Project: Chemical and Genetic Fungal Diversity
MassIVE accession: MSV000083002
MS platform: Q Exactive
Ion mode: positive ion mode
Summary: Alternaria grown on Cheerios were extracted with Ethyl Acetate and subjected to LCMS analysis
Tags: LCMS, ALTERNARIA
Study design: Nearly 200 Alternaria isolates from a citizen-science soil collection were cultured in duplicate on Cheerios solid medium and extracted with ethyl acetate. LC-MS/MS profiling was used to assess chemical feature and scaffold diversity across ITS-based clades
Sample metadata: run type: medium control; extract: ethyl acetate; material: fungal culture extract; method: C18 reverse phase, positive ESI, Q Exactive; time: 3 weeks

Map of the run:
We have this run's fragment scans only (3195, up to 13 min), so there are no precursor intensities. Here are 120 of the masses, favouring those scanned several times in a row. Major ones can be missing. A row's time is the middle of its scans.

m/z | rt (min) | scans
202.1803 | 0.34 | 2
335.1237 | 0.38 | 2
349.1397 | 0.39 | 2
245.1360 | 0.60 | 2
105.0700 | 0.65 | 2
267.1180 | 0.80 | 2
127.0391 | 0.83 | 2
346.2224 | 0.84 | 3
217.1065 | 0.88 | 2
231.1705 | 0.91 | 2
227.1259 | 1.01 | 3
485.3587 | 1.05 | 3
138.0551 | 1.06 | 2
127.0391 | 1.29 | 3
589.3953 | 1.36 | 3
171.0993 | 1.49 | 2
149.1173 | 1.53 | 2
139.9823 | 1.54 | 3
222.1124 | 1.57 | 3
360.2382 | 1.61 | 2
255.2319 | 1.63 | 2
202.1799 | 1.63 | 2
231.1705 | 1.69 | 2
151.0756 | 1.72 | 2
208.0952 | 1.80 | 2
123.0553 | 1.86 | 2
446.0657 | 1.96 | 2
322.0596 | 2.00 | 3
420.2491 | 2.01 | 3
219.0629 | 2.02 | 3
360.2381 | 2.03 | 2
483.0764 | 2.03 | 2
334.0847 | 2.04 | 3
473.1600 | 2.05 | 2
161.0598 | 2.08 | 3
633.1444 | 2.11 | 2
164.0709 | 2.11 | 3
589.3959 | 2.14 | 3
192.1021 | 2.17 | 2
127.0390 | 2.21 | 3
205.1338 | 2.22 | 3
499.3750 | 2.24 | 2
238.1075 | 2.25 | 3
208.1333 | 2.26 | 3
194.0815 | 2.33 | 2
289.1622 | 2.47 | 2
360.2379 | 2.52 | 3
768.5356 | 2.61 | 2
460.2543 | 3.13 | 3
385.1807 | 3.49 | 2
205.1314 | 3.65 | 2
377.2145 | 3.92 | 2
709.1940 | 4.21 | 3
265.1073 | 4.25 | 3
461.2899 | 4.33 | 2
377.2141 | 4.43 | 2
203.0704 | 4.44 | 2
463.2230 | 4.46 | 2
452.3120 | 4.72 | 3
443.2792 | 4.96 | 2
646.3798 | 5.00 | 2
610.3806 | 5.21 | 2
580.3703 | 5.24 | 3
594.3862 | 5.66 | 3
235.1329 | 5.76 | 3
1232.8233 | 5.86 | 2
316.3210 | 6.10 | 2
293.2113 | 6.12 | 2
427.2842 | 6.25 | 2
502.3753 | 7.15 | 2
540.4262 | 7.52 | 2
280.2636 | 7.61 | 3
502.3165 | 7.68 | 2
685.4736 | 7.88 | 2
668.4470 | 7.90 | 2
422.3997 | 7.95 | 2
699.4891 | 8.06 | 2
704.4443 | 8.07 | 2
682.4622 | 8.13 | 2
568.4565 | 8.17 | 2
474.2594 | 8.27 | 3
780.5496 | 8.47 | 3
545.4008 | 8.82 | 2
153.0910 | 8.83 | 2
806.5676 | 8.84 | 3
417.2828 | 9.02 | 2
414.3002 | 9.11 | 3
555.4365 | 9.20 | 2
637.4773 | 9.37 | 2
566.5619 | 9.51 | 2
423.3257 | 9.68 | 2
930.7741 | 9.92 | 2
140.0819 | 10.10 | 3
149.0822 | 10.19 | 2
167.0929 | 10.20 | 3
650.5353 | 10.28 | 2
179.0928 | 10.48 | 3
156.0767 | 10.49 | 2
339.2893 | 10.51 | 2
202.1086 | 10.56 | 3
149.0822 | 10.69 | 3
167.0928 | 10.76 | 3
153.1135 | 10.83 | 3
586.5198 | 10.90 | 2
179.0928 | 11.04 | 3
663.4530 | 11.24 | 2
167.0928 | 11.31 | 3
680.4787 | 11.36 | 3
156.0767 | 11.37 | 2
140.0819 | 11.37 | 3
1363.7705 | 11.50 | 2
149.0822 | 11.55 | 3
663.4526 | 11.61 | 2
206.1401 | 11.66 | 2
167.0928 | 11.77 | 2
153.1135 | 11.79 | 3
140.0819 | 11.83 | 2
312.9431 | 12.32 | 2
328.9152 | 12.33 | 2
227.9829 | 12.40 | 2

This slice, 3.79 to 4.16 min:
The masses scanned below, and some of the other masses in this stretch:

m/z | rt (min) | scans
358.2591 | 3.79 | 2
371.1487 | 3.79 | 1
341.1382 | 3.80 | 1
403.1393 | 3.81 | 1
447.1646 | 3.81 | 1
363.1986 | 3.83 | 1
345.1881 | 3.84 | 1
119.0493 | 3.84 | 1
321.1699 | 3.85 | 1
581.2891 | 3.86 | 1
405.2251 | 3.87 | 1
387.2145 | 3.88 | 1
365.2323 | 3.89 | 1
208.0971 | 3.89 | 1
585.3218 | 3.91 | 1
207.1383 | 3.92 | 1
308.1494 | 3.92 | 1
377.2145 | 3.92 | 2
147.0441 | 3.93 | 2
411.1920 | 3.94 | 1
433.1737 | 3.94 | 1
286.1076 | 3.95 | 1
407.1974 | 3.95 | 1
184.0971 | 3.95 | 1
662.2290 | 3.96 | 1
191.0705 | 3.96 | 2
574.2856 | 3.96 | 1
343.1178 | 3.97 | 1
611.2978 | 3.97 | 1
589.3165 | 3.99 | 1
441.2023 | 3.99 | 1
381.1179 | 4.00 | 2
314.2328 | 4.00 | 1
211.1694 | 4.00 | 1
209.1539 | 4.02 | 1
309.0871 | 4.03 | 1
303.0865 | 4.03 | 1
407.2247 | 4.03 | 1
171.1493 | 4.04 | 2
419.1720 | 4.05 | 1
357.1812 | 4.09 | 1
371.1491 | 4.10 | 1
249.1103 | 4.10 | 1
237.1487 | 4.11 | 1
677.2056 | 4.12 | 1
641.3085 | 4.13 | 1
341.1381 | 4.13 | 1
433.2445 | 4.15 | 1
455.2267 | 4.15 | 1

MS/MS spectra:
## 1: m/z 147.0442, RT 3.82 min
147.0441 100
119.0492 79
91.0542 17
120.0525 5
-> Ion formula C9H7O2+; adduct and structure open.
Assigned peaks: 147.0441 = precursor | 119.0492 = C8H7O+ | 91.0542 = C7H7+

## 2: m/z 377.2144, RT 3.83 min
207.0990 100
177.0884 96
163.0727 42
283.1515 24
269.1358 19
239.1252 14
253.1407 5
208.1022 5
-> C14H28N6O6, [M+H]+, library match (level 2). SMILES COCN(CO)c1nc(N(COC)COC)nc(N(COC)COC)n1.
Assigned peaks: 283.1515 = C11H19N6O3+ | 207.0990 = C8H11N6O+ | 177.0884 = C7H9N6+ | 163.0727 = C6H7N6+

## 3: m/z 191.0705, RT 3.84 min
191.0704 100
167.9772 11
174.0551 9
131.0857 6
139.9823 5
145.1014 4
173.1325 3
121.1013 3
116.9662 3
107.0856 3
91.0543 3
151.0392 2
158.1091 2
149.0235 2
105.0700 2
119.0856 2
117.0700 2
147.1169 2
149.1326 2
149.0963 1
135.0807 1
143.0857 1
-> Tentative composition C11H11O3+. A better scan would help confirm this.

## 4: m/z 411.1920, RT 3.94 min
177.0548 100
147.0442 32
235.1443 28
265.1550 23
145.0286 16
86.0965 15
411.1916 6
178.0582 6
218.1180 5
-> [M+H]+ of C23H26N2O5, probably COc1cc(C=CC(=O)NCCCCNC(=O)C=Cc2ccc(O)cc2)ccc1O.
Ranked candidates for C23H26N2O5 [M+H]+: COc1cc(C=CC(=O)NCCCCNC(=O)C=Cc2ccc(O)cc2)ccc1O, p=71% | Coumaroyl feruloylputrescine, COc1cc(C=CC(=O)N(CCCCN)C(=O)C=Cc2ccc(O)cc2)ccc1O, p=4% | something else, p=25%
Assigned peaks: 411.1916 = precursor | 265.1550 = C14H21N2O3+ | 235.1443 = C13H19N2O2+ | 218.1180 = C13H16NO2+ | 177.0548 = C10H9O3+ feruloyl acylium | 147.0442 = C9H7O2+ coumaroyl acylium | 145.0286 = C9H5O2+ | 86.0965 = C5H12N+

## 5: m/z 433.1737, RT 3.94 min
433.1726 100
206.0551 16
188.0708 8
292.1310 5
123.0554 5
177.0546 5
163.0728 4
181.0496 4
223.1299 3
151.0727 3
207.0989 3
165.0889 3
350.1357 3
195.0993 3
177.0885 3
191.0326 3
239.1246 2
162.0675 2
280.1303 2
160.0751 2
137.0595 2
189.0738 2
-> Comes out with scan 4, and together they fit one molecule, C23H26N2O5, as [M+H]+ there and [M+Na]+ here. The ion is then C23H26N2NaO5+.
Assigned peaks: 433.1726 = precursor | 350.1357 = C19H21NNaO4+ | 292.1310 = C17H19NNaO2+ | 280.1303 = C16H19NNaO2+ | 239.1246 = C11H20NaO4+ | 207.0989 = C10H16NaO3+ | 206.0551 = C9H11NaO4+• | 195.0993 = C9H16NaO3+ | 188.0708 = C11H10NO2+ | 181.0496 = C9H9O4+ | 177.0885 = C9H14NaO2+ | 177.0546 = C10H9O3+ | 165.0889 = C8H14NaO2+ | 163.0728 = C8H12NaO2+ | 162.0675 = C10H10O2+• | 160.0751 = C10H10NO+ | 151.0727 = C7H12NaO2+ | 137.0595 = C8H9O2+ | 123.0554 = C6H7N2O+

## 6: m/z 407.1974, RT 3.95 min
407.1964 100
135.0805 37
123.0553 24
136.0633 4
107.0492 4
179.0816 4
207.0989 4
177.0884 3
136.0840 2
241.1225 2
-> Tentative composition C24H27N2O4+.
Ranked candidates for C24H27N2O4 [M]+: CC(C)(c1ccc(O)cc1)c1ccc(OCC(O)C[n+]2cccc(C(N)=O)c2)cc1 (in silico), p=15% | something else, p=85%
Assigned peaks: 407.1964 = precursor | 241.1225 = C16H17O2+ | 179.0816 = C9H11N2O2+ | 136.0633 = C7H8N2O+• | 135.0805 = C9H11O+ | 123.0553 = C6H7N2O+ | 107.0492 = C7H7O+

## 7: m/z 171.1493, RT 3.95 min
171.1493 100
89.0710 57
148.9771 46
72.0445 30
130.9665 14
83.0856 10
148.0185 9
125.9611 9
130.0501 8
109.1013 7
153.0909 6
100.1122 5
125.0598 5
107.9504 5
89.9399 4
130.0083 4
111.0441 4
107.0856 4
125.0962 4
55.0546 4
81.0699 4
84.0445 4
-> [M+H]+ of C9H18N2O; best candidate, uncertain: 3-Cyclohexyl-1,1-dimethylurea, CN(C)C(=O)NC1CCCCC1.
Ranked candidates for C9H18N2O [M+H]+: 3-Cyclohexyl-1,1-dimethylurea, CN(C)C(=O)NC1CCCCC1, p=57% | something else, p=43%
Assigned peaks: 171.1493 = precursor | 125.0962 = C8H13O+ | 109.1013 = C8H13+ | 107.0856 = C8H11+ | 100.1122 = C6H14N+ | 89.0710 = C3H9N2O+ | 84.0445 = C4H6NO+ | 83.0856 = C6H11+ | 81.0699 = C6H9+ | 72.0445 = C3H6NO+ | 55.0546 = C4H7+

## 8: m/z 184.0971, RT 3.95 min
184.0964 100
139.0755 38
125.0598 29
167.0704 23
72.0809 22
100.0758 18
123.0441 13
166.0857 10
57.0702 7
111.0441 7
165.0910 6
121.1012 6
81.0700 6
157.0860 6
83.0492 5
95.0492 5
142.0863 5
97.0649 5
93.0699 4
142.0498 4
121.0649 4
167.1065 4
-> Ion formula C9H14NO3+; adduct and structure open.
Assigned peaks: 184.0964 = precursor | 167.0704 = C9H11O3+ | 166.0857 = C9H12NO2+ | 157.0860 = C8H13O3+ | 142.0863 = C7H12NO2+ | 142.0498 = C6H8NO3+ | 139.0755 = C8H11O2+ | 125.0598 = C7H9O2+ | 123.0441 = C7H7O2+ | 121.0649 = C8H9O+ | 111.0441 = C6H7O2+ | 100.0758 = C5H10NO+ | 97.0649 = C6H9O+ | 95.0492 = C6H7O+ | 93.0699 = C7H9+ | 83.0492 = C5H7O+ | 81.0700 = C6H9+ | 72.0809 = C4H10N+ | 57.0702 = C4H9+

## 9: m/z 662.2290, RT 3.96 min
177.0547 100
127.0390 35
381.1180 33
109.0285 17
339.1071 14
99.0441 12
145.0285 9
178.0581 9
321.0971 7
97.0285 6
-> [M+NH4]+ of C28H36O17; a weak lead is COc1cc(C=CC(=O)OC2C(O)C(CO)OC2(COC(C)=O)OC2OC(COC(C)=O)C(O)C(O)C2OC(C)=O)ccc1O or something close to it.
Assigned peaks: 381.1180 = C18H21O9+ | 339.1071 = C16H19O8+ | 321.0971 = C16H17O7+ | 177.0547 = C10H9O3+ | 145.0285 = C9H5O2+ | 127.0390 = C6H7O3+ | 109.0285 = C6H5O2+ | 99.0441 = C5H7O2+ | 97.0285 = C5H5O2+

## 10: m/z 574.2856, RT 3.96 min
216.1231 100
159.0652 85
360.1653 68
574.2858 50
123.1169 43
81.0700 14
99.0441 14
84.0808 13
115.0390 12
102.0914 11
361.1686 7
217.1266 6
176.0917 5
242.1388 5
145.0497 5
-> Tentative composition C27H44NO12+.
Assigned peaks: 574.2858 = precursor | 360.1653 = C16H26NO8+ | 242.1388 = C12H20NO4+ | 216.1231 = C10H18NO4+ | 176.0917 = C7H14NO4+ | 159.0652 = C7H11O4+ | 145.0497 = C6H9O4+ | 123.1169 = C9H15+ | 115.0390 = C5H7O3+ | 102.0914 = C5H12NO+ | 99.0441 = C5H7O2+ | 84.0808 = C5H10N+ | 81.0700 = C6H9+

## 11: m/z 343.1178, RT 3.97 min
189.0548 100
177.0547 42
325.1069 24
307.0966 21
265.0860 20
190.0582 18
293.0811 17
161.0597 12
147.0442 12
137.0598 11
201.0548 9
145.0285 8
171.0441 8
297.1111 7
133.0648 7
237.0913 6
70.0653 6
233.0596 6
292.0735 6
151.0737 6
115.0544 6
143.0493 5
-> Ion formula C19H19O6+; adduct and structure open.
Assigned peaks: 325.1069 = C19H17O5+ | 307.0966 = C19H15O4+ | 293.0811 = C18H13O4+ | 265.0860 = C17H13O3+ | 237.0913 = C16H13O2+ | 233.0596 = C16H9O2+ | 201.0548 = C12H9O3+ | 189.0548 = C11H9O3+ | 177.0547 = C10H9O3+ | 171.0441 = C11H7O2+ | 161.0597 = C10H9O2+ | 147.0442 = C9H7O2+ | 145.0285 = C9H5O2+ | 143.0493 = C10H7O+ | 137.0598 = C8H9O2+ | 133.0648 = C9H9O+ | 115.0544 = C9H7+

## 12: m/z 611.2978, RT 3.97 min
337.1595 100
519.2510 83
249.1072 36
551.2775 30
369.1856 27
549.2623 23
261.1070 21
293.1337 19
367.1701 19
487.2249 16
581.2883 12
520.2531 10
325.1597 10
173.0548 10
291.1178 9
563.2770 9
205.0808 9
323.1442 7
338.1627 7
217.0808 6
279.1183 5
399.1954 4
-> Neutral losses: CH2O to 581.2883, C2H4O2 to 551.2775.

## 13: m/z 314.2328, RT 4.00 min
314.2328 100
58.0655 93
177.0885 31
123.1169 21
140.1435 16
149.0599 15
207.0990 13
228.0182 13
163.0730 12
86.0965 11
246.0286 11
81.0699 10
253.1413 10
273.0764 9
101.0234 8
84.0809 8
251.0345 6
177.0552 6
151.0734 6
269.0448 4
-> Ion formula C17H32NO4+; adduct and structure open.
Assigned peaks: 314.2328 = precursor | 149.0599 = C9H9O2+ | 140.1435 = C9H18N+ | 123.1169 = C9H15+ | 101.0234 = C4H5O3+ | 86.0965 = C5H12N+ | 84.0809 = C5H10N+ | 81.0699 = C6H9+ | 58.0655 = C3H8N+

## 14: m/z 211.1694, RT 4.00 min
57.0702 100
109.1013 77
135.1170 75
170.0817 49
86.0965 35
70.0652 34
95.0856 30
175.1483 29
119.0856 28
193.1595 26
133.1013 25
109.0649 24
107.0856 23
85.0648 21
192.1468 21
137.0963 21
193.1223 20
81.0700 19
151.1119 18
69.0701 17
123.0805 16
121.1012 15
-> Neutral losses: H2O to 193.1595, 2 H2O to 175.1483. Fragments with one fitting formula: 151.1119 C10H15O+, 137.0963 C9H13O+, 135.1170 C10H15+, 123.0805 C8H11O+, 121.1012 C9H13+, 109.1013 C8H13+, 109.0649 C7H9O+, 107.0856 C8H11+, 95.0856 C7H11+, 85.0648 C5H9O+, 81.0700 C6H9+, 69.0701 C5H9+, 57.0702 C4H9+.

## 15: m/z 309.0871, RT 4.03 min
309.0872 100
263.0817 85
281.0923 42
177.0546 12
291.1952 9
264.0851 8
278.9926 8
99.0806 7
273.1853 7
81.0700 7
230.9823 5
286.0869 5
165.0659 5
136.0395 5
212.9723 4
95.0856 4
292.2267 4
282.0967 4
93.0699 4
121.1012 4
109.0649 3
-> Likely formula C17H12N2O4 ([M+H]+, ion C17H13N2O4+).
Ranked candidates for C17H12N2O4 [M+H]+: Flazin, O=C(O)c1cc2c([nH]c3ccccc32)c(-c2ccc(CO)o2)n1, p=46% | something else, p=54%
Assigned peaks: 309.0872 = precursor | 281.0923 = C16H13N2O3+ | 263.0817 = C16H11N2O2+ | 177.0546 = C10H9O3+ | 136.0395 = C7H6NO2+

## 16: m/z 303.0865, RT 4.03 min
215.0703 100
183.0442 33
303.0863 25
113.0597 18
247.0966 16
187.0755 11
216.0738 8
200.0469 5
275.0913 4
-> [M+H]+ of C16H14O6; a weak lead is COc1cc(C=O)cc(-c2cc(C=O)cc(OC)c2O)c1O or something close to it.
Ranked candidates for C16H14O6 [M+H]+: COc1cc(C=O)cc(-c2cc(C=O)cc(OC)c2O)c1O, p=42% | something else, p=58%
Assigned peaks: 303.0863 = precursor | 275.0913 = C15H15O5+ | 247.0966 = C14H15O4+ | 215.0703 = C13H11O3+ | 187.0755 = C12H11O2+ | 183.0442 = C12H7O2+ | 113.0597 = C6H9O2+

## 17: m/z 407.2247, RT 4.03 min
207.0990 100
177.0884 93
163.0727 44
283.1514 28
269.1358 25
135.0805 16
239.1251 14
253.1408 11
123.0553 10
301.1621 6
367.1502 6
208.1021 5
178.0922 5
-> Likely formula C15H30N6O7 ([M+H]+, ion C15H31N6O7+).
Ranked candidates for C15H30N6O7 [M+H]+: COCOCN(COC)c1nc(N(CO)COC)nc(N(COC)COC)n1, p=49% | something else, p=51%
Assigned peaks: 301.1621 = C11H21N6O4+ | 207.0990 = C8H11N6O+ | 177.0884 = C7H9N6+ | 163.0727 = C6H7N6+ | 135.0805 = C9H11O+ | 123.0553 = C6H7N2O+

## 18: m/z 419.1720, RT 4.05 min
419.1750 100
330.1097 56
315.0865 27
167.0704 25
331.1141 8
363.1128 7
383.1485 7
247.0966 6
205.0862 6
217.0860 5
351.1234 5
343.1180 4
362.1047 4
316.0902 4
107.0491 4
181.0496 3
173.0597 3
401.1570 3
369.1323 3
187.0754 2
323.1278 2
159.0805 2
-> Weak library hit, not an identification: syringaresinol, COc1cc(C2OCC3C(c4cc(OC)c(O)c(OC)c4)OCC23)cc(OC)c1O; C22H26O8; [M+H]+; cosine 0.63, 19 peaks. Fragments with one fitting formula: 107.0491 C7H7O+.

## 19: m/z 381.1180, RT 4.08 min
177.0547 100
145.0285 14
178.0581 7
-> Ion formula C18H21O9+; adduct and structure open.
Assigned peaks: 177.0547 = C10H9O3+ | 145.0285 = C9H5O2+

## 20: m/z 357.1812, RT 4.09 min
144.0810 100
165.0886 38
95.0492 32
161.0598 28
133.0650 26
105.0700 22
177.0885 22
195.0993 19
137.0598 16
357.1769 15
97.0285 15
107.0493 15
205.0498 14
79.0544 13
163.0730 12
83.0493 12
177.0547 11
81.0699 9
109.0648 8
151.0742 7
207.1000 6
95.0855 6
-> Tentative composition C20H25N2O4+. A better scan would help confirm this.
Assigned peaks: 357.1769 = precursor | 205.0498 = C11H9O4+ | 177.0547 = C10H9O3+ | 161.0598 = C10H9O2+ | 144.0810 = C10H10N+ | 137.0598 = C8H9O2+ | 133.0650 = C9H9O+ | 109.0648 = C7H9O+ | 107.0493 = C7H7O+ | 105.0700 = C8H9+ | 97.0285 = C5H5O2+ | 95.0855 = C7H11+ | 95.0492 = C6H7O+ | 83.0493 = C5H7O+ | 81.0699 = C6H9+ | 79.0544 = C6H7+

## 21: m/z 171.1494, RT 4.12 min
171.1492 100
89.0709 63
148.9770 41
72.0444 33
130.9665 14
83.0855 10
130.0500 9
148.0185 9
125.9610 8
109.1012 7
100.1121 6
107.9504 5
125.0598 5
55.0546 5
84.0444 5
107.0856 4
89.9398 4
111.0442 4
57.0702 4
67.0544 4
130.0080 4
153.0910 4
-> Ion formula C9H19N2O+; adduct and structure open.
Ranked candidates for C9H18N2O [M+H]+: 3-Cyclohexyl-1,1-dimethylurea, CN(C)C(=O)NC1CCCCC1, p=18% | something else, p=82%
Assigned peaks: 171.1492 = precursor | 109.1012 = C8H13+ | 107.0856 = C8H11+ | 100.1121 = C6H14N+ | 89.0709 = C3H9N2O+ | 84.0444 = C4H6NO+ | 83.0855 = C6H11+ | 72.0444 = C3H6NO+ | 67.0544 = C5H7+ | 57.0702 = C4H9+ | 55.0546 = C4H7+

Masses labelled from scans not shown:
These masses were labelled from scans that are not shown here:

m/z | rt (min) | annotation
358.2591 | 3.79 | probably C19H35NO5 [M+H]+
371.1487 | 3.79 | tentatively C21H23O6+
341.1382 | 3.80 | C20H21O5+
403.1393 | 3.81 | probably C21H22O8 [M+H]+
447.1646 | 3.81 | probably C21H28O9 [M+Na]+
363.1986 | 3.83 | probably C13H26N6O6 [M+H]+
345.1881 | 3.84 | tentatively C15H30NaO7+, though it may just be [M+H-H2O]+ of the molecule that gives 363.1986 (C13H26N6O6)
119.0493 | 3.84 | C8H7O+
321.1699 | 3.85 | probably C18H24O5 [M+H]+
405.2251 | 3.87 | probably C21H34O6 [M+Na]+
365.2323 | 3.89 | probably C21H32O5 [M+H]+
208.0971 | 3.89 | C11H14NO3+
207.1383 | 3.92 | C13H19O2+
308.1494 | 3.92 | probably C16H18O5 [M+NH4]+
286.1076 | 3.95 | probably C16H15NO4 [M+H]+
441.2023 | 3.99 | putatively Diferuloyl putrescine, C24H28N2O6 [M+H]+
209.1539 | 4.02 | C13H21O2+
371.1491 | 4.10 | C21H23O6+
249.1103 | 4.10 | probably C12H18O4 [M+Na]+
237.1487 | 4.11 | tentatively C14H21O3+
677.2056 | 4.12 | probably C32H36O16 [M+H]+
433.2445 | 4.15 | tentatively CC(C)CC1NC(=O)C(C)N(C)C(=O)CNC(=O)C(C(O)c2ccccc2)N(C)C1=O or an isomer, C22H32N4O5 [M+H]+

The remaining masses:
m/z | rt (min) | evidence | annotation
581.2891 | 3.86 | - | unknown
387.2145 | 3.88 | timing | probably [M+Na]+ of the molecule that gives 365.2323 (C21H32O5)
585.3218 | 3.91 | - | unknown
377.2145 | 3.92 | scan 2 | putatively COCN(CO)c1nc(N(COC)COC)nc(N(COC)COC)n1, C14H28N6O6 [M+H]+, usually a lab contaminant
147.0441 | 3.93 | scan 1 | C9H7O2+
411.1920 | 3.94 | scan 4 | likely COc1cc(C=CC(=O)NCCCCNC(=O)C=Cc2ccc(O)cc2)ccc1O, C23H26N2O5 [M+H]+
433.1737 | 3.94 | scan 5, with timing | probably [M+Na]+ of the molecule that gives 411.1920 (C23H26N2O5)
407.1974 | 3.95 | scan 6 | tentatively C24H27N2O4+
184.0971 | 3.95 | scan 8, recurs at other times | C9H14NO3+ (perhaps background, or a peak's tail)
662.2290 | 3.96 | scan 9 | tentatively COc1cc(C=CC(=O)OC2C(O)C(CO)OC2(COC(C)=O)OC2OC(COC(C)=O)C(O)C(O)C2OC(C)=O)ccc1O or an isomer, C28H36O17 [M+NH4]+
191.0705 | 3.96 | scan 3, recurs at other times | tentatively C11H11O3+ (perhaps background, or a peak's tail)
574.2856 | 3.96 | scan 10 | tentatively C27H44NO12+
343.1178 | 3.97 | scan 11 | C19H19O6+
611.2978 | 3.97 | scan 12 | unknown
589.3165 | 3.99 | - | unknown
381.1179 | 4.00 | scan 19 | C18H21O9+
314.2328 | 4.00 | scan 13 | C17H32NO4+
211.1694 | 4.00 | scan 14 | unknown
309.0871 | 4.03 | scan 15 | probably C17H12N2O4 [M+H]+
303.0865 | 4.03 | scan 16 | tentatively COc1cc(C=O)cc(-c2cc(C=O)cc(OC)c2O)c1O or an isomer, C16H14O6 [M+H]+
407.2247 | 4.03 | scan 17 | probably C15H30N6O7 [M+H]+
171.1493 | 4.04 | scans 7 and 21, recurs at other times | tentatively 3-Cyclohexyl-1,1-dimethylurea, C9H18N2O [M+H]+ (perhaps background, or a peak's tail)
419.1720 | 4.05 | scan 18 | unknown
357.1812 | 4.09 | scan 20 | tentatively C20H25N2O4+
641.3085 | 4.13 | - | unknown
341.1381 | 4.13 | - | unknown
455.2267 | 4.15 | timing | probably [M+Na]+ of the molecule that gives 433.2445 (C22H32N4O5)

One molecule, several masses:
- At 3.89 min, 2 masses probably come from one molecule, C21H32O5: 365.2323 [M+H]+ and 387.2145 [M+Na]+.
- At 3.94 min, 2 masses probably come from one molecule, likely COc1cc(C=CC(=O)NCCCCNC(=O)C=Cc2ccc(O)cc2)ccc1O (C23H26N2O5): 411.1920 [M+H]+ and 433.1737 [M+Na]+.
- At 4.15 min, 2 masses probably come from one molecule, tentatively CC(C)CC1NC(=O)C(C)N(C)C(=O)CNC(=O)C(C(O)c2ccccc2)N(C)C1=O or an isomer (C22H32N4O5): 433.2445 [M+H]+ and 455.2267 [M+Na]+.